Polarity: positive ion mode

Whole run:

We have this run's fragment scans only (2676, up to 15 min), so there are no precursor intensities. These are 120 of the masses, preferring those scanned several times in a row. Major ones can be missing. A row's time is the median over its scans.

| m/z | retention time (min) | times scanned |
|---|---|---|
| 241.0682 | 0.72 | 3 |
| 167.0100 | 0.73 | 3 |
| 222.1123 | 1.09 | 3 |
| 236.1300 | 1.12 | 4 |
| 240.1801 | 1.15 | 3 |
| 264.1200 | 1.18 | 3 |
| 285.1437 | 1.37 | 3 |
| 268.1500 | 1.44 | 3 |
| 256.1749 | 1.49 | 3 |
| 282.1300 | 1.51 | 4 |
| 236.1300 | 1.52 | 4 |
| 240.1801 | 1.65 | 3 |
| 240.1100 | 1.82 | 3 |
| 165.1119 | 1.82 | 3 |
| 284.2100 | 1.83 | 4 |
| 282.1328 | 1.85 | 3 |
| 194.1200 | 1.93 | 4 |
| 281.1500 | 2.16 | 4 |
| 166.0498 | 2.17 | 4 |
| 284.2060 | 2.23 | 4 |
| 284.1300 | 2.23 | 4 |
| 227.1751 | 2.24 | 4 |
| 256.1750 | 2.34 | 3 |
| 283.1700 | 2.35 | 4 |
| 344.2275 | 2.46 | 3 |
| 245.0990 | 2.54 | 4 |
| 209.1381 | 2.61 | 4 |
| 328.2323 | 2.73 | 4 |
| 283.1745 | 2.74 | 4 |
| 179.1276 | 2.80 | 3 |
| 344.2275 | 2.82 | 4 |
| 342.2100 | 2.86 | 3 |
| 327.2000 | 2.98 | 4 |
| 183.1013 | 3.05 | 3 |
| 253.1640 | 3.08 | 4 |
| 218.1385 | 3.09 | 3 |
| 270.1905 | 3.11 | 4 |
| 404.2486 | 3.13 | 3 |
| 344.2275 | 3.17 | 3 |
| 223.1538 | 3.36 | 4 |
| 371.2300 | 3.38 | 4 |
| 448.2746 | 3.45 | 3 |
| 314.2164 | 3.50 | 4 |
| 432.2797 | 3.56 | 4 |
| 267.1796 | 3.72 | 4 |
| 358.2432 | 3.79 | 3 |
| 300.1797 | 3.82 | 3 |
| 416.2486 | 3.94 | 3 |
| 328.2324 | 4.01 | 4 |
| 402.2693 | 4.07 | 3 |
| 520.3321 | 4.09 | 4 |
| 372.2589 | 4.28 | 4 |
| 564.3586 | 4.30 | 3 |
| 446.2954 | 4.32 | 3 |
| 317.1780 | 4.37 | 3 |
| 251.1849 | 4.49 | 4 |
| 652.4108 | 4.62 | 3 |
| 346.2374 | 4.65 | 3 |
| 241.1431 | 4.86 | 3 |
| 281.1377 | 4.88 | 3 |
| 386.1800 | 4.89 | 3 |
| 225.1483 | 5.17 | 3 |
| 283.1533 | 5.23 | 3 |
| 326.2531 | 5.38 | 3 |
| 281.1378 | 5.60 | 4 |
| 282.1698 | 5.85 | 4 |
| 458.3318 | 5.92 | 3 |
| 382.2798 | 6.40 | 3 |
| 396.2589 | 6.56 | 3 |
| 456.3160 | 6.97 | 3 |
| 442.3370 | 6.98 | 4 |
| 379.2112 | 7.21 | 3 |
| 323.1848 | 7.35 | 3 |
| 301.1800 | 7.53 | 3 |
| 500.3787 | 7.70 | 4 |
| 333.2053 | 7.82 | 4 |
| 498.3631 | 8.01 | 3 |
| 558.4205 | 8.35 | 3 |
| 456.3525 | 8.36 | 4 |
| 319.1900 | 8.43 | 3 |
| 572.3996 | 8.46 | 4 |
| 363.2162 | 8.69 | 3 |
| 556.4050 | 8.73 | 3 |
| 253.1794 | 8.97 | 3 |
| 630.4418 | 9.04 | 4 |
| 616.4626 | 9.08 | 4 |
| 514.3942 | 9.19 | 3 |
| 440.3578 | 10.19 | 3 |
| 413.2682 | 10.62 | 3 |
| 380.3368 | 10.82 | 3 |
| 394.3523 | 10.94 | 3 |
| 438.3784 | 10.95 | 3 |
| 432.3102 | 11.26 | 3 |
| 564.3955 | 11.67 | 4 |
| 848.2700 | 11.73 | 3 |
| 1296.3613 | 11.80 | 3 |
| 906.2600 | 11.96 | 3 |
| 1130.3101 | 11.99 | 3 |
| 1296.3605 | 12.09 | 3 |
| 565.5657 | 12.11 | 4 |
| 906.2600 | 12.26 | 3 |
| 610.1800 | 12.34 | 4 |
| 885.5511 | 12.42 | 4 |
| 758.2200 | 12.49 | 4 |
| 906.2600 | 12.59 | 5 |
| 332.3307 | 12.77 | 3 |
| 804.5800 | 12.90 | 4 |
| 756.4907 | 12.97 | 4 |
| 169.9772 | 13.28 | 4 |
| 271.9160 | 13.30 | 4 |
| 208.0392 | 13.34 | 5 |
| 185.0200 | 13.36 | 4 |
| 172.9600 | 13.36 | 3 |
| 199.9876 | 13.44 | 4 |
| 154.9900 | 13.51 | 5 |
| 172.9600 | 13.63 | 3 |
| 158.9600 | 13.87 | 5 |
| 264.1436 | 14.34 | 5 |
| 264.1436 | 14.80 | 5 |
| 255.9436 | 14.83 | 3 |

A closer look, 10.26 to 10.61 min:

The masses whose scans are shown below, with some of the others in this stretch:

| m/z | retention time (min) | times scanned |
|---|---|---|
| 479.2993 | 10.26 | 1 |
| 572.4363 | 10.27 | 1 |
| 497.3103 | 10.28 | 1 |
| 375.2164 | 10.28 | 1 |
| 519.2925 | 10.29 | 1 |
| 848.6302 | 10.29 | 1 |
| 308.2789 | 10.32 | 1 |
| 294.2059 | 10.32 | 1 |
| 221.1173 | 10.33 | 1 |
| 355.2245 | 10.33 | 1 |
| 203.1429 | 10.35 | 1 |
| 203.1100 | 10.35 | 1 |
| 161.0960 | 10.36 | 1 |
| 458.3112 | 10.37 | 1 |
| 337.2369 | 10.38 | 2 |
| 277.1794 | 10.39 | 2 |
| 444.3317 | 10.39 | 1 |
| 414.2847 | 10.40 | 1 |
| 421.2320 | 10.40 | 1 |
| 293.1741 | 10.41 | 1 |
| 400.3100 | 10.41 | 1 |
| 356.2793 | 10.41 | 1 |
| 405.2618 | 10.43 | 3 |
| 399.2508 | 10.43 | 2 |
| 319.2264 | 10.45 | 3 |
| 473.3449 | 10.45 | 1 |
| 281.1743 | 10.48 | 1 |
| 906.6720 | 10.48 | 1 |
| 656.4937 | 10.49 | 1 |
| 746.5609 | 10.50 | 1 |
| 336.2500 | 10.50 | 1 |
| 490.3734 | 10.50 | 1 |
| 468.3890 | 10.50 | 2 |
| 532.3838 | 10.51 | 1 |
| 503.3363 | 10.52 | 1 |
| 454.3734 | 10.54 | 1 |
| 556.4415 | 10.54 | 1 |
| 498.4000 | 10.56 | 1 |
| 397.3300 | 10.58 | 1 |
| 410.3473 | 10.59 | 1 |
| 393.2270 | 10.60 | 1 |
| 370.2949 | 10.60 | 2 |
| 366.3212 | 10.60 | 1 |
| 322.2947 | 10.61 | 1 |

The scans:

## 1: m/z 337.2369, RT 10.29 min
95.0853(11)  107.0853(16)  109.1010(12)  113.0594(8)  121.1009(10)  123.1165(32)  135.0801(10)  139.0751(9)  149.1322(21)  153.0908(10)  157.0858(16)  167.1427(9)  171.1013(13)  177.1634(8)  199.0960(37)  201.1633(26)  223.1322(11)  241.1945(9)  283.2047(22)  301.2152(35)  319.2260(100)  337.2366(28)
The ion is C20H33O4+.
Peak formulas, by exact mass: 95.0853: C7H11+ | 107.0853: C8H11+ | 109.1010: C8H13+ | 113.0594: C6H9O2+ | 123.1165: C9H15+ | 135.0801: C9H11O+ | 139.0751: C8H11O2+ | 149.1322: C11H17+ | 153.0908: C9H13O2+ | 157.0858: C8H13O3+ | 167.1427: C11H19O+ | 171.1013: C9H15O3+ | 177.1634: C13H21+ | 199.0960: C10H15O4+ | 201.1633: C15H21+ | 223.1322: C13H19O3+ | 241.1945: C18H25+ | 283.2047: C20H27O+ (loss of 3 H2O) | 301.2152: C20H29O2+ (loss of 2 H2O) | 319.2260: C20H31O3+ (loss of H2O) | 337.2366: C20H33O4+ precursor

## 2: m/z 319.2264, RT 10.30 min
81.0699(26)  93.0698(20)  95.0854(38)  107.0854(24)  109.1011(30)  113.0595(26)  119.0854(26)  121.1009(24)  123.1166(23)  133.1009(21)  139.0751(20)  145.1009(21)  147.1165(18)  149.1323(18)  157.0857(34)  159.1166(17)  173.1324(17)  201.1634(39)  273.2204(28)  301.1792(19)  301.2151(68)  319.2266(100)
The ion is C20H31O3+.
Peak formulas, by exact mass: 81.0699: C6H9+ | 93.0698: C7H9+ | 95.0854: C7H11+ | 107.0854: C8H11+ | 109.1011: C8H13+ | 113.0595: C6H9O2+ | 119.0854: C9H11+ | 123.1166: C9H15+ | 139.0751: C8H11O2+ | 147.1165: C11H15+ | 149.1323: C11H17+ | 157.0857: C8H13O3+ | 173.1324: C13H17+ | 201.1634: C15H21+ | 273.2204: C19H29O+ (loss of CH2O2) | 301.2151: C20H29O2+ (loss of H2O) | 319.2266: C20H31O3+ precursor

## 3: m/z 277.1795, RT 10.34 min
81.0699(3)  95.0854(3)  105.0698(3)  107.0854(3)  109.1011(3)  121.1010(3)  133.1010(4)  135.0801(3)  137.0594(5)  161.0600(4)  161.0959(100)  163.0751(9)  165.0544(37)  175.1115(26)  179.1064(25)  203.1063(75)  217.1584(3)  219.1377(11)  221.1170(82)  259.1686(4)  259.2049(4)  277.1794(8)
The ion is C17H25O3+.
Peak formulas, by exact mass: 137.0594: C8H9O2+ | 161.0959: C11H13O+ | 163.0751: C10H11O2+ | 165.0544: C9H9O3+ | 175.1115: C12H15O+ | 179.1064: C11H15O2+ (loss of C6H10O) | 203.1063: C13H15O2+ (loss of C4H10O) | 219.1377: C14H19O2+ (loss of C3H6O) | 221.1170: C13H17O3+ (loss of C4H8) | 259.1686: C17H23O2+ (loss of H2O) | 277.1794: C17H25O3+ precursor

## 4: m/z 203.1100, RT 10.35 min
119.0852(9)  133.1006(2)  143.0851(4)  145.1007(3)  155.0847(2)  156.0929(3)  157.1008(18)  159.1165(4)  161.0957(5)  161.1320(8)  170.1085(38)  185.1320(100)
No formula scored well. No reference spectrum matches.

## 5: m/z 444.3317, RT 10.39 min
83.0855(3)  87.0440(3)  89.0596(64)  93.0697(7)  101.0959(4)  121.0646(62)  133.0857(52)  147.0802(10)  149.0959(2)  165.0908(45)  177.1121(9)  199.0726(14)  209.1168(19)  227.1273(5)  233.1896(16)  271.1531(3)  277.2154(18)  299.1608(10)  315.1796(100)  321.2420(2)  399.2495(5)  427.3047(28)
[M+NH4]+ of C24H42O6, probably CC(C)(C)CC(C)(C)c1ccc(OCCOCCOCCOCCOCCO)cc1.
Peak formulas, by exact mass: 93.0697: C7H9+ | 121.0646: C8H9O+ | 147.0802: C10H11O+ | 165.0908: C10H13O2+ | 209.1168: C12H17O3+ | 227.1273: C12H19O4+ | 233.1896: C16H25O+ from *CCOc1ccc(C(C)(C)CC(C)(C)C)cc1 | 315.1796: C16H27O6+ from *c1ccc(OCCOCCOCCOCCOCCO)cc1 | 427.3047: C24H43O6+ (loss of NH3)
Structure candidates for C24H42O6 [M+NH4]+, most likely first: CC(C)(C)CC(C)(C)c1ccc(OCCOCCOCCOCCOCCO)cc1: 0.76 | not listed: 0.24

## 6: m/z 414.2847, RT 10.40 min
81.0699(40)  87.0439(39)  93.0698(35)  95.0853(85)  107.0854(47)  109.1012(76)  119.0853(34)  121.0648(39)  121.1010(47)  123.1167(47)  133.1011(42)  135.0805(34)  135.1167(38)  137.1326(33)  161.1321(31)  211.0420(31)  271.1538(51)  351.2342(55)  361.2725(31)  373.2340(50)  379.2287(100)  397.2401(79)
By mass alone: 161.1321 C12H17+, 137.1326 C10H17+, 135.1167 C10H15+, 135.0805 C9H11O+, 123.1167 C9H15+, 121.0648 C8H9O+, 119.0853 C9H11+, 109.1012 C8H13+, 107.0854 C8H11+, 95.0853 C7H11+, 93.0698 C7H9+, 87.0439 C4H7O2+, 81.0699 C6H9+. No formula scored well. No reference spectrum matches.

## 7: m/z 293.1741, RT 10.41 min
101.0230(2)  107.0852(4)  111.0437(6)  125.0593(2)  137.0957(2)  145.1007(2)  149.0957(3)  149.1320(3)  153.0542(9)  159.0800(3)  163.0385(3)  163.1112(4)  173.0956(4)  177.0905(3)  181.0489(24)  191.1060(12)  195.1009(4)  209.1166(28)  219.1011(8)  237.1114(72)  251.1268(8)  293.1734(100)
Likely formula C17H24O4 ([M+H]+, ion C17H25O4+).
Peak formulas, by exact mass: 107.0852: C8H11+ | 111.0437: C6H7O2+ | 149.0957: C10H13O+ | 149.1320: C11H17+ | 153.0542: C8H9O3+ | 159.0800: C11H11O+ | 163.0385: C9H7O3+ | 163.1112: C11H15O+ | 173.0956: C12H13O+ | 181.0489: C9H9O4+ | 191.1060: C12H15O2+ | 195.1009: C11H15O3+ (loss of C6H10O) | 209.1166: C12H17O3+ (loss of C5H8O) | 219.1011: C13H15O3+ (loss of C4H10O) | 237.1114: C13H17O4+ (loss of C4H8) | 251.1268: C14H19O4+ (loss of C3H6) | 293.1734: C17H25O4+ precursor

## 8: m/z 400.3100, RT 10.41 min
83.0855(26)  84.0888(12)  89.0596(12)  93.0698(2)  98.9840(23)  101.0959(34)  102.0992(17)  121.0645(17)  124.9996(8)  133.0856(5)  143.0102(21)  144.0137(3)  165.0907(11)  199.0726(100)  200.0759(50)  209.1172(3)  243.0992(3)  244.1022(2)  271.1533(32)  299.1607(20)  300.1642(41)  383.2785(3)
By mass alone: 165.0907 C10H13O2+, 121.0645 C8H9O+, 101.0959 C6H13O+, 89.0596 C4H9O2+, 83.0855 C6H11+. No formula scored well. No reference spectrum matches.

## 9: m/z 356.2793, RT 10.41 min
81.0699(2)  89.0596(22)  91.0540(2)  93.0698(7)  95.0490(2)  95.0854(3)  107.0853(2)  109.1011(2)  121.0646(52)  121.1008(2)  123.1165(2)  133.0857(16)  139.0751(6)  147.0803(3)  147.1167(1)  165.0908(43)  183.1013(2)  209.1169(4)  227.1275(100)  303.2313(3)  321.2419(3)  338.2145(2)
[M+NH4]+ of C20H34O4; best candidate, uncertain: CC(C)(C)CC(C)(C)c1ccc(OCCOCCOCCO)cc1. Class: Benzene and substituted derivatives.
Peak formulas, by exact mass: 93.0698: C7H9+ | 121.0646: C8H9O+ | 139.0751: C8H11O2+ | 165.0908: C10H13O2+ | 227.1275: C12H19O4+
Structure candidates for C20H34O4 [M+NH4]+, most likely first: CC(C)(C)CC(C)(C)c1ccc(OCCOCCOCCO)cc1: 0.63 | CCCCCC(C)(C)c1ccc(OCCOCCOCCO)cc1: 0.06 | not listed: 0.31

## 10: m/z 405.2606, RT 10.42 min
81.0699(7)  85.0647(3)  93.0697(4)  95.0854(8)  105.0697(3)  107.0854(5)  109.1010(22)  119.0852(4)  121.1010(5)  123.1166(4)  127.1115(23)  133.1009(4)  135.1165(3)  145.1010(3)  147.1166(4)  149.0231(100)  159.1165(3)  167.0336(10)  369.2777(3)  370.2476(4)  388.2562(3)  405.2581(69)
Likely formula C22H38O5 ([M+Na]+, ion C22H38NaO5+). A better scan would help confirm this.
Peak formulas, by exact mass: 81.0699: C6H9+ | 93.0697: C7H9+ | 95.0854: C7H11+ | 107.0854: C8H11+ | 109.1010: C8H13+ | 123.1166: C9H15+ | 127.1115: C8H15O+ | 149.0231: C8H5O3+ | 167.0336: C8H7O4+ | 405.2581: C22H38NaO5+ precursor

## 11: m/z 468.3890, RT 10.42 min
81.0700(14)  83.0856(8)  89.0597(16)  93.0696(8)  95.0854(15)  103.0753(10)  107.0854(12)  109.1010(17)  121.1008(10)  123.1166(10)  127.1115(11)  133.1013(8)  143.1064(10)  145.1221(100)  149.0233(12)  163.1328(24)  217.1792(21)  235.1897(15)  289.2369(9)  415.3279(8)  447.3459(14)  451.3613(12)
Likely formula C24H50O7 ([M+NH4]+, ion C24H54NO7+).
Peak formulas, by exact mass: 81.0700: C6H9+ | 83.0856: C6H11+ | 93.0696: C7H9+ | 95.0854: C7H11+ | 103.0753: C5H11O2+ | 107.0854: C8H11+ | 109.1010: C8H13+ | 123.1166: C9H15+ | 127.1115: C8H15O+ | 143.1064: C8H15O2+ | 145.1221: C8H17O2+ | 163.1328: C8H19O3+ | 217.1792: C12H25O3+ | 235.1897: C12H27O4+ | 451.3613: C24H51O7+ (loss of NH3)
Structure candidates for C24H50O7 [M+NH4]+, most likely first: OCCCCOCCCCOCCCCOCCCCOCCCCOCCCCO: 0.28 | not listed: 0.72

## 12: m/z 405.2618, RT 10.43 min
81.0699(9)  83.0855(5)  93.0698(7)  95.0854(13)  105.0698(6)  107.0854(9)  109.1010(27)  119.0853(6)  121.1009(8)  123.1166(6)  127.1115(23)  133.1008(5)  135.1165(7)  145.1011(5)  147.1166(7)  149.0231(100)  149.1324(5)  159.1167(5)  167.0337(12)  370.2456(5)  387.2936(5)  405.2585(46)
Likely formula C24H36O5 ([M+H]+, ion C24H37O5+).
Peak formulas, by exact mass: 81.0699: C6H9+ | 83.0855: C6H11+ | 93.0698: C7H9+ | 95.0854: C7H11+ | 105.0698: C8H9+ | 107.0854: C8H11+ | 109.1010: C8H13+ | 119.0853: C9H11+ | 123.1166: C9H15+ | 127.1115: C8H15O+ | 135.1165: C10H15+ | 147.1166: C11H15+ | 149.0231: C8H5O3+ | 149.1324: C11H17+ | 167.0337: C8H7O4+ | 405.2585: C24H37O5+ precursor
Structure candidates for C24H36O5 [M+H]+, most likely first: 2-O-octanoyl 1-O-octyl benzene-1,2-dicarboxylate, CCCCCCCCOC(=O)c1ccccc1C(=O)OC(=O)CCCCCCC: 0.07 | CCCCC(CC)COC(=O)c1ccccc1C(=O)OCC(CC)CCC(C)=O (in silico): 0.05 | CCCCCCCCOC(=O)c1ccccc1C(=O)OCCCCCCCC=O (in silico): 0.03 | not listed: 0.85

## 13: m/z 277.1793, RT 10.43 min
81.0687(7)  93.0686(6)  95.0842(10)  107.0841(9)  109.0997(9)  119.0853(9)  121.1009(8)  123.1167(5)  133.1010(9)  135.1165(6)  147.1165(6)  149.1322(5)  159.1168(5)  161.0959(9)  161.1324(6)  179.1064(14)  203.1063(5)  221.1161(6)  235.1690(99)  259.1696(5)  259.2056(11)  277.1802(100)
Likely formula C17H24O3 ([M+H]+, ion C17H25O3+).
Peak formulas, by exact mass: 81.0687: C6H9+ | 119.0853: C9H11+ | 123.1167: C9H15+ | 135.1165: C10H15+ | 147.1165: C11H15+ | 149.1322: C11H17+ | 161.0959: C11H13O+ | 161.1324: C12H17+ | 179.1064: C11H15O2+ (loss of C6H10O) | 203.1063: C13H15O2+ (loss of C4H10O) | 221.1161: C13H17O3+ (loss of C4H8) | 235.1690: C15H23O2+ (loss of C2H2O) | 259.1696: C17H23O2+ (loss of H2O) | 277.1802: C17H25O3+ precursor

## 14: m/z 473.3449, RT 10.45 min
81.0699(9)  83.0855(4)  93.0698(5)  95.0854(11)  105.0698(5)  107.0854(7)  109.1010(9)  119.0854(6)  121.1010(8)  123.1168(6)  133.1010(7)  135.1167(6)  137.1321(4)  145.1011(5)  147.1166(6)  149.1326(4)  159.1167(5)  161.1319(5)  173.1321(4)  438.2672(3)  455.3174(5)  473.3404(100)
Appears at about the same time as scan 11, and together they fit one molecule, C24H50O7, as [M+NH4]+ there and [M+Na]+ here. Without that clue: By mass alone: 173.1321 C13H17+, 161.1319 C12H17+, 149.1326 C11H17+, 147.1166 C11H15+, 137.1321 C10H17+, 135.1167 C10H15+, 123.1168 C9H15+, 119.0854 C9H11+, 109.1010 C8H13+, 107.0854 C8H11+, 105.0698 C8H9+, 95.0854 C7H11+, 93.0698 C7H9+, 83.0855 C6H11+, 81.0699 C6H9+. No formula scored well. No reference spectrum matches.

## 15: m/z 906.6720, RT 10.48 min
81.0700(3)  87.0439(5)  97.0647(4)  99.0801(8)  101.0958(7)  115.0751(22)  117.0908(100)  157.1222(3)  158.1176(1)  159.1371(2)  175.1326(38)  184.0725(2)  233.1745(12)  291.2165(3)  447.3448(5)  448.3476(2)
[M+NH4]+ of C45H92O16, probably CC(O)COC(C)COC(C)COC(C)COC(C)COC(C)COC(C)COC(C)COC(C)COC(C)COC(C)COC(C)COC(C)COC(C)COC(C)CO.
Peak formulas, by exact mass: 87.0439: C4H7O2+ | 99.0801: C6H11O+ | 101.0958: C6H13O+ | 115.0751: C6H11O2+ | 117.0908: C6H13O2+ | 175.1326: C9H19O3+ | 233.1745: C12H25O4+ | 447.3448: C28H47O4+
Structure candidates for C45H92O16 [M+NH4]+, most likely first: CC(O)COC(C)COC(C)COC(C)COC(C)COC(C)COC(C)COC(C)COC(C)COC(C)COC(C)COC(C)COC(C)COC(C)COC(C)CO: 0.77 | not listed: 0.23

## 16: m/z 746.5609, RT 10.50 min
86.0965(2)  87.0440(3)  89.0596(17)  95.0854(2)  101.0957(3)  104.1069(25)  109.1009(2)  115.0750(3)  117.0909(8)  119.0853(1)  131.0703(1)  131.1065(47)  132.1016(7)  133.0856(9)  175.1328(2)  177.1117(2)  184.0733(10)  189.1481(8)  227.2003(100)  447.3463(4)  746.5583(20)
Ion formula probably C37H80NO13+. This spectrum alone may not be enough to confirm it.
Peak formulas, by exact mass: 89.0596: C4H9O2+ | 117.0909: C6H13O2+ | 131.1065: C7H15O2+ | 189.1481: C10H21O3+ | 227.2003: C14H27O2+ | 746.5583: C37H80NO13+ precursor

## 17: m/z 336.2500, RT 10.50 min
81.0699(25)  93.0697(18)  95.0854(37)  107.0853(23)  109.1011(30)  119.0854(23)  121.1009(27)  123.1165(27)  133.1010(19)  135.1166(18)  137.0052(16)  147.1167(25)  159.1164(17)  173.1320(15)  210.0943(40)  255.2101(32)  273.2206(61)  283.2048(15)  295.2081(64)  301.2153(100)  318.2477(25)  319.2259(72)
By mass alone: 135.1166 C10H15+, 123.1165 C9H15+, 119.0854 C9H11+, 109.1011 C8H13+, 107.0853 C8H11+, 95.0854 C7H11+, 93.0697 C7H9+, 81.0699 C6H9+. No formula scored well. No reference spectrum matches.

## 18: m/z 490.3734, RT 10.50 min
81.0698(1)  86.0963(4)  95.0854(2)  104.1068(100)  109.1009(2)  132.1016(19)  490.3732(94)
[M+H]+ of C26H51NO7; probably LDGCC 16:0, CCCCCCCCCCCCCCCC(=O)OCC(O)COC(OCC[N+](C)(C)C)C(=O)[O-] or a near isomer.
Peak formulas, by exact mass: 104.1068: C5H14NO+ | 132.1016: C6H14NO2+ | 490.3732: C26H52NO7+ precursor

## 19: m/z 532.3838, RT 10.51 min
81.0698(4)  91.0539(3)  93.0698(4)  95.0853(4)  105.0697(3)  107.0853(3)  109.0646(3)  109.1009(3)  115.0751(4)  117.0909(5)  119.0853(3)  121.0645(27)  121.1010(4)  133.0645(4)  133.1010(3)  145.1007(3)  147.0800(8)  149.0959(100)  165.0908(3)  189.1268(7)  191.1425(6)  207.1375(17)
Likely formula C28H50O8 ([M+NH4]+, ion C28H54NO8+). A better scan would help confirm this.
Peak formulas, by exact mass: 81.0698: C6H9+ | 93.0698: C7H9+ | 95.0853: C7H11+ | 117.0909: C6H13O2+ | 121.0645: C8H9O+ | 147.0800: C10H11O+ | 149.0959: C10H13O+ | 189.1268: C13H17O+ | 191.1425: C13H19O+ | 207.1375: C13H19O2+
Structure candidates for C28H50O8 [M+NH4]+, most likely first: CC(C)(C)CC(C)(C)c1ccc(OCCOCCOCCOCCOCCOCCOCCO)cc1: 0.28 | not listed: 0.72

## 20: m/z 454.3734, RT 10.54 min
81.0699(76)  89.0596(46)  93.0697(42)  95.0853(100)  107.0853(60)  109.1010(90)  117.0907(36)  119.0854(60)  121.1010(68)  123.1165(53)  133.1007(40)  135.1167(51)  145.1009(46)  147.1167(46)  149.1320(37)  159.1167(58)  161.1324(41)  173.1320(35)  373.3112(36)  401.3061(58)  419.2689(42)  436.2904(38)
Tentatively CCCCCCCCCCCOCCOCCOCCOCCOCCOCCO or a related isomer (C23H48O7, [M+NH4]+). A better scan would help confirm this.
Peak formulas, by exact mass: 81.0699: C6H9+ | 89.0596: C4H9O2+ | 93.0697: C7H9+ | 95.0853: C7H11+ | 107.0853: C8H11+ | 109.1010: C8H13+ | 117.0907: C6H13O2+ | 119.0854: C9H11+ | 123.1165: C9H15+ | 135.1167: C10H15+ | 147.1167: C11H15+ | 149.1320: C11H17+ | 161.1324: C12H17+ | 173.1320: C13H17+

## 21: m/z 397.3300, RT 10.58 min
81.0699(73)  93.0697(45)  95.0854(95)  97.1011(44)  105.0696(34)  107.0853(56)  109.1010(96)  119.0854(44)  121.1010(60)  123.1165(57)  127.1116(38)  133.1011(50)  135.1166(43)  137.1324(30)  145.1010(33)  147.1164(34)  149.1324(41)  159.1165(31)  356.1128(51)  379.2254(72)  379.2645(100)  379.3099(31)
Likely formula C24H44O4 ([M+H]+, ion C24H45O4+).
Peak formulas, by exact mass: 81.0699: C6H9+ | 93.0697: C7H9+ | 95.0854: C7H11+ | 97.1011: C7H13+ | 105.0696: C8H9+ | 107.0853: C8H11+ | 109.1010: C8H13+ | 119.0854: C9H11+ | 123.1165: C9H15+ | 127.1116: C8H15O+ | 135.1166: C10H15+ | 137.1324: C10H17+ | 147.1164: C11H15+ | 149.1324: C11H17+

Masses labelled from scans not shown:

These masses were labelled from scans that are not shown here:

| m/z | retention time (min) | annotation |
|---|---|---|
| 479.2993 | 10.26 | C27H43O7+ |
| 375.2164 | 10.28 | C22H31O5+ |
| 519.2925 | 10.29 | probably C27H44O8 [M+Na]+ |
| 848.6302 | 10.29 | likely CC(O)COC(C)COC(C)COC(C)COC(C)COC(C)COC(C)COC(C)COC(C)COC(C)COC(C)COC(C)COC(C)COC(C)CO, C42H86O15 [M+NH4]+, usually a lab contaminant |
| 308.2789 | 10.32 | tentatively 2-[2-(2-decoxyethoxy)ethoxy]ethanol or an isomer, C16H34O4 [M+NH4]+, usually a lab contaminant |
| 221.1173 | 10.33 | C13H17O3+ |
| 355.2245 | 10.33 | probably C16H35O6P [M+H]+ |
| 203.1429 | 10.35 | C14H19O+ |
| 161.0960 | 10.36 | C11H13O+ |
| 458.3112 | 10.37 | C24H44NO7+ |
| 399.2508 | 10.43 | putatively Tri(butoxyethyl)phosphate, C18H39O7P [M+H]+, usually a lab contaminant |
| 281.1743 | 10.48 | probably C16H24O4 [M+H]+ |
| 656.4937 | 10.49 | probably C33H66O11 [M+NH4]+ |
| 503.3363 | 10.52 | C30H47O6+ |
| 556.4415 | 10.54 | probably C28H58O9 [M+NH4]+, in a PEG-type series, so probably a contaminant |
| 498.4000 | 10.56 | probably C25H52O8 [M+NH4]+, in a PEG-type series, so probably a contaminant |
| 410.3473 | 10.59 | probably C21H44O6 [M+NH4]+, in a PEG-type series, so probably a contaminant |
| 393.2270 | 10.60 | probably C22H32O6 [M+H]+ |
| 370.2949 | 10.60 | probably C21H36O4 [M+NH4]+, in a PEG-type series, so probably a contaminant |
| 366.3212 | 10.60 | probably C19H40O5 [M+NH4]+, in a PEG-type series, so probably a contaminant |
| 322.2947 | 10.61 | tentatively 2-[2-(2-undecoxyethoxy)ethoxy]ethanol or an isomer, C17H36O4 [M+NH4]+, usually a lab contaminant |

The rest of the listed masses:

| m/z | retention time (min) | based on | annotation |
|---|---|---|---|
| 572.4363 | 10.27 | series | likely a PEG-type polymer or detergent, one of a series 44.026 Da apart in neutral mass |
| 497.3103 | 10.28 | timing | probably [M+H]+ of the molecule that gives 519.2925 (C27H44O8) |
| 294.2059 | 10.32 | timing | probably [M+NH4]+ of the molecule that gives 277.1794 (C17H24O3) |
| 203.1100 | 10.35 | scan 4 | unlabelled |
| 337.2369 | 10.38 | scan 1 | C20H33O4+ |
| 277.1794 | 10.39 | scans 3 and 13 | probably C17H24O3 [M+H]+ |
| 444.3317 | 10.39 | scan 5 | likely CC(C)(C)CC(C)(C)c1ccc(OCCOCCOCCOCCOCCO)cc1, C24H42O6 [M+NH4]+, usually a lab contaminant |
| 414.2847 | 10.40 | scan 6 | unlabelled |
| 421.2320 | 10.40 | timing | probably [M+Na]+ of the molecule that gives 399.2508 (putatively Tri(butoxyethyl)phosphate), usually a lab contaminant |
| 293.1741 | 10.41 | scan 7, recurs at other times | probably C17H24O4 [M+H]+ (perhaps background, or a peak's tail) |
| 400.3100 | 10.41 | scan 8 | unlabelled |
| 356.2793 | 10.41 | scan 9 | tentatively CC(C)(C)CC(C)(C)c1ccc(OCCOCCOCCO)cc1, C20H34O4 [M+NH4]+, usually a lab contaminant |
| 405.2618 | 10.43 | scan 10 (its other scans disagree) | probably C22H38O5 [M+Na]+ |
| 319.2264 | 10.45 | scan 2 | C20H31O3+ |
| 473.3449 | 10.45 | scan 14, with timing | probably [M+Na]+ of the molecule that gives 468.3890 (C24H50O7), in a PEG-type series, so probably a contaminant |
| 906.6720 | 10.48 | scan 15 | likely CC(O)COC(C)COC(C)COC(C)COC(C)COC(C)COC(C)COC(C)COC(C)COC(C)COC(C)COC(C)COC(C)COC(C)COC(C)CO, C45H92O16 [M+NH4]+, usually a lab contaminant |
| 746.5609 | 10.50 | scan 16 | tentatively C37H80NO13+ |
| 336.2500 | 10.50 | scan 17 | unlabelled |
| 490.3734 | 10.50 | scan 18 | likely LDGCC 16:0 or an isomer, C26H51NO7 [M+H]+ |
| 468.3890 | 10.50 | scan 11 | probably C24H50O7 [M+NH4]+, in a PEG-type series, so probably a contaminant |
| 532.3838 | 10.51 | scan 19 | probably C28H50O8 [M+NH4]+ |
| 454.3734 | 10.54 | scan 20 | tentatively CCCCCCCCCCCOCCOCCOCCOCCOCCOCCO or an isomer, C23H48O7 [M+NH4]+, usually a lab contaminant |
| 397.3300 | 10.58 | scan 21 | probably C24H44O4 [M+H]+ |

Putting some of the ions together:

- At 10.29 min, 2 masses probably come from one molecule, C27H44O8: 519.2925 [M+Na]+ and 497.3103 [M+H]+.
- At 10.39 min, 2 masses probably come from one molecule, C17H24O3: 277.1794 [M+H]+ and 294.2059 [M+NH4]+.
- At 10.43 min, 2 masses probably come from one molecule, putatively Tri(butoxyethyl)phosphate (C18H39O7P), usually a lab contaminant: 399.2508 [M+H]+ and 421.2320 [M+Na]+.
- At 10.50 min, 2 masses probably come from one molecule, C24H50O7, in a PEG-type series, so probably a contaminant: 468.3890 [M+NH4]+ and 473.3449 [M+Na]+.